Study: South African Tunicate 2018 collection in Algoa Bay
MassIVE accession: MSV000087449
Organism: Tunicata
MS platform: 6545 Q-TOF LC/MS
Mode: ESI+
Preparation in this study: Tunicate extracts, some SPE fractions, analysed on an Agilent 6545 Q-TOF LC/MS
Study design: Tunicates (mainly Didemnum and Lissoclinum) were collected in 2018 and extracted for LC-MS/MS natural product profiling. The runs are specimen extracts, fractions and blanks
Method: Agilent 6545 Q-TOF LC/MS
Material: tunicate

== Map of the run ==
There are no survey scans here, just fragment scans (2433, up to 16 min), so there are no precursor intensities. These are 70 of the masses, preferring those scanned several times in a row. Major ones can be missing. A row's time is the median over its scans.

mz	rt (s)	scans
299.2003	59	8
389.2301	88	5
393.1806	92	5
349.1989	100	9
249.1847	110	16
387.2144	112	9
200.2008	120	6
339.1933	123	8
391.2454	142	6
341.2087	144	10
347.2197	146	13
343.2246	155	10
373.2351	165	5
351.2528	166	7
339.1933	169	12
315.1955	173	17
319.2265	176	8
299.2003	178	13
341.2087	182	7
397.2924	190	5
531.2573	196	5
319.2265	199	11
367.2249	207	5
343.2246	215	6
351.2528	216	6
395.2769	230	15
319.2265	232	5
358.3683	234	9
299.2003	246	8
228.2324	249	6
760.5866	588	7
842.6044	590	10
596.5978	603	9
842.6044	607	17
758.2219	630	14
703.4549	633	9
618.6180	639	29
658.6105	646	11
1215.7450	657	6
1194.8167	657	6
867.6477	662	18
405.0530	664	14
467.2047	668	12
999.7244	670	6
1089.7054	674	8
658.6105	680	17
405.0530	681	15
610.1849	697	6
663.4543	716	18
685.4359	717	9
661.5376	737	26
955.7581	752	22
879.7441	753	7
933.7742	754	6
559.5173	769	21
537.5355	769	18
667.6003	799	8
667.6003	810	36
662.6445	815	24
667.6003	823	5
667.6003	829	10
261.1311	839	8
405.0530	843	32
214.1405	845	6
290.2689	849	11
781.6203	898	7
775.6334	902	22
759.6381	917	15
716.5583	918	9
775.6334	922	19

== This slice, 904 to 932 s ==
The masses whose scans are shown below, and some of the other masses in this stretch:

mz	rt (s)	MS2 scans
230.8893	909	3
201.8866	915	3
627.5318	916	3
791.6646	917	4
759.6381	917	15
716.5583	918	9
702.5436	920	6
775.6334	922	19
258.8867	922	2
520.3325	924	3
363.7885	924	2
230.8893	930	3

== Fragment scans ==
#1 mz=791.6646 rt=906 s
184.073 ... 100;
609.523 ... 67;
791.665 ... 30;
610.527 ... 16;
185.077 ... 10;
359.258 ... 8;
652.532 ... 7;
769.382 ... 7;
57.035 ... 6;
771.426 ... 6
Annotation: Tentatively the lipid PC O-36:1 (C44H88NO7P, [M+NH4]+). Estimated probability 0.57.
Fragment ions:
  184.073 = C5H15NO4P+
  359.258 = C23H35O3+
  609.523 = C34H74O6P+
  791.665 = precursor

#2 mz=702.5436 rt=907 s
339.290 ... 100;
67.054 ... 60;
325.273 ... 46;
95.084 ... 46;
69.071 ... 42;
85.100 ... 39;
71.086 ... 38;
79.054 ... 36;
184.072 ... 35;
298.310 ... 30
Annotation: Ion formula probably C39H77NO7P+. Estimated probability 0.57. Class: Glycerophospholipids.
Fragment ions:
  67.054 = C5H7+
  69.071 = C5H9+
  71.086 = C5H11+
  79.054 = C6H7+
  85.100 = C6H13+
  298.310 = C19H40NO+
  325.273 = C20H37O3+
  339.290 = C21H39O3+

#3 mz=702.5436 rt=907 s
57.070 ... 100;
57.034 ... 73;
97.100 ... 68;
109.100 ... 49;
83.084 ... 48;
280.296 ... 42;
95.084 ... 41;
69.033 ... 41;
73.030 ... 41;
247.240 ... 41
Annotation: Ion formula probably C39H77NO7P+. Estimated probability 0.81. Class: Glycerophospholipids.
Fragment ions:
  57.034 = C3H5O+
  57.070 = C4H9+
  69.033 = C4H5O+
  97.100 = C7H13+
  109.100 = C8H13+

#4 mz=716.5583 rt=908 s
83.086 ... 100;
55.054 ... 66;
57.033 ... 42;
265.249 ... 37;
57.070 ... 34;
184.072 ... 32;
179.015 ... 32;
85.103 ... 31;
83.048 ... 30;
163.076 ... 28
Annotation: Ion formula probably C40H79NO7P+. Estimated probability 0.57. Class: Glycerophospholipids.
Fragment ions:
  55.054 = C4H7+
  57.033 = C3H5O+
  57.070 = C4H9+
  83.086 = C6H11+
  163.076 = C10H11O2+

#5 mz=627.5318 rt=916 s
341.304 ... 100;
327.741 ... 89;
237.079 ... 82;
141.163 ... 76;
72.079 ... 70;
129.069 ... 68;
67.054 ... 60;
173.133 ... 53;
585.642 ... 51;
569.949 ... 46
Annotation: Ion formula probably C41H71O4+. The call may need more than this one scan. Much of the strong signal is not assigned to this ion.

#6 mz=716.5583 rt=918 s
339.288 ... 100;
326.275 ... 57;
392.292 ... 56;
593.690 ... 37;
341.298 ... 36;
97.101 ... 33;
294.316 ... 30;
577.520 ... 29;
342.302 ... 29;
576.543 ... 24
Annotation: Composition C40H79NO7P+; not identified further. Estimated probability 0.99. Class: Glycerophospholipids.
Fragment ions:
  97.101 = C7H13+
  294.316 = C20H40N+
  339.288 = C21H39O3+
  342.302 = C20H40NO3+
  392.292 = C20H43NO4P+
  577.520 = C37H69O4+

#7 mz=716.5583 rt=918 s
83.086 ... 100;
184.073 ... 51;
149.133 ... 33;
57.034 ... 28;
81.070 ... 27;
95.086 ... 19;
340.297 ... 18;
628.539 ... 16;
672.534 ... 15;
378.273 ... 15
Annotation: ether phosphatidylcholine; PC O-32:2; C40H78NO7P; [M+H]+.
Fragment ions:
  57.034 = C3H5O+
  81.070 = C6H9+
  83.086 = C6H11+
  95.086 = C7H11+
  149.133 = C11H17+
  184.073 = C5H15NO4P+
  672.534 = C38H75NO6P+ (C2H4O lost)

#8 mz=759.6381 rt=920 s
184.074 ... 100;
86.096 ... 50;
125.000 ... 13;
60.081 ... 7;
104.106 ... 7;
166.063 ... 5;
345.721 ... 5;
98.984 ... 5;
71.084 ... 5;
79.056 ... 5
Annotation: Fragments are those of a sphingomyelin. Mass fits SM 38:1;O2, C43H87N2O6P, as [M+H]+.
Fragment ions:
  60.081 = C3H10N+
  86.096 = C5H12N+
  98.984 = H4O4P+
  104.106 = C5H14NO+
  125.000 = C2H6O4P+
  166.063 = C5H13NO3P+
  184.074 = C5H15NO4P+

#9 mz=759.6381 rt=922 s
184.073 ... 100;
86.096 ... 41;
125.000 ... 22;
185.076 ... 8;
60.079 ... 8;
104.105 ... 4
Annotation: Fragments are those of a sphingomyelin. Mass fits SM 38:1;O2, C43H87N2O6P, as [M+H]+.
Fragment ions:
  86.096 = C5H12N+
  125.000 = C2H6O4P+
  184.073 = C5H15NO4P+

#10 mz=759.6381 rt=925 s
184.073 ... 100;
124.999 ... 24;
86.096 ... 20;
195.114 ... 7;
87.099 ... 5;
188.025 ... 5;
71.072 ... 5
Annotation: SM 38:1;O2, C43H87N2O6P, [M+H]+; sphingomyelin by its class-specific fragments.
Fragment ions:
  86.096 = C5H12N+
  124.999 = C2H6O4P+
  184.073 = C5H15NO4P+
  195.114 = C8H20O3P+

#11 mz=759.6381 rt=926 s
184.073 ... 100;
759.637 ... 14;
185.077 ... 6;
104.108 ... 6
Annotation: sphingomyelin; SM 38:1;O2; C43H87N2O6P; [M+H]+.
Fragment ions:
  104.108 = C5H14NO+
  184.073 = C5H15NO4P+
  759.637 = precursor

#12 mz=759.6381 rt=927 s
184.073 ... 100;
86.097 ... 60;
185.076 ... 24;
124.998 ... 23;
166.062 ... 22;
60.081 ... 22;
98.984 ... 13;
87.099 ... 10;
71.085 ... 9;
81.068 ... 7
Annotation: Fragments are those of a sphingomyelin. Mass fits SM 38:1;O2, C43H87N2O6P, as [M+H]+.
Fragment ions:
  60.081 = C3H10N+
  71.085 = C5H11+
  86.097 = C5H12N+
  98.984 = H4O4P+
  124.998 = C4HN2O3+
  166.062 = C5H13NO3P+
  184.073 = C5H15NO4P+

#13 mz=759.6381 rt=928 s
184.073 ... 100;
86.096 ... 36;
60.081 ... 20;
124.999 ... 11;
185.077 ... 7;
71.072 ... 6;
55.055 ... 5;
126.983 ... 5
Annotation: Level 3: SM 38:1;O2 | C43H87N2O6P | [M+H]+. Sum composition; the individual chains are not resolved.
Fragment ions:
  55.055 = C4H7+
  60.081 = C3H10N+
  86.096 = C5H12N+
  124.999 = C2H6O4P+
  184.073 = C5H15NO4P+

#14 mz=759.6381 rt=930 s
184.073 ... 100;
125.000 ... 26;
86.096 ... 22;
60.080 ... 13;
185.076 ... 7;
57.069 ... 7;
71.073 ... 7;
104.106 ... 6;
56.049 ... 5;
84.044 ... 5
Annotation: [M+H]+ of SM 38:1;O2, C43H87N2O6P (rule-based lipid annotation). Sum composition; the individual chains are not resolved.
Fragment ions:
  56.049 = C3H6N+
  57.069 = C4H9+
  60.080 = C3H10N+
  84.044 = C4H6NO+
  86.096 = C5H12N+
  125.000 = C2H6O4P+
  184.073 = C5H15NO4P+

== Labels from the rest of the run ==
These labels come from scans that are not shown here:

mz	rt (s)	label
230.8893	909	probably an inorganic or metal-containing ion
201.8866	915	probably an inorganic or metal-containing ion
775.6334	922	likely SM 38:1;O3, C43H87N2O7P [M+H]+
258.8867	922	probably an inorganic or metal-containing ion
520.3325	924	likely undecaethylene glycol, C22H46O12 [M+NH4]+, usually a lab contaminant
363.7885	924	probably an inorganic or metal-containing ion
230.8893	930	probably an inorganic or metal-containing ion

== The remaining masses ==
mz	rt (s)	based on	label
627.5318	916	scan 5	tentatively C41H71O4+ (the spectrum may be mixed)
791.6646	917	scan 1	tentatively PC O-36:1, C44H88NO7P [M+NH4]+
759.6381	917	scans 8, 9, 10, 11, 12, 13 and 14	SM 38:1;O2, C43H87N2O6P [M+H]+
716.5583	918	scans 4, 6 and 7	PC O-32:2, C40H78NO7P [M+H]+
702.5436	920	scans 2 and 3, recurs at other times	tentatively C39H77NO7P+ (perhaps background, or a peak's tail)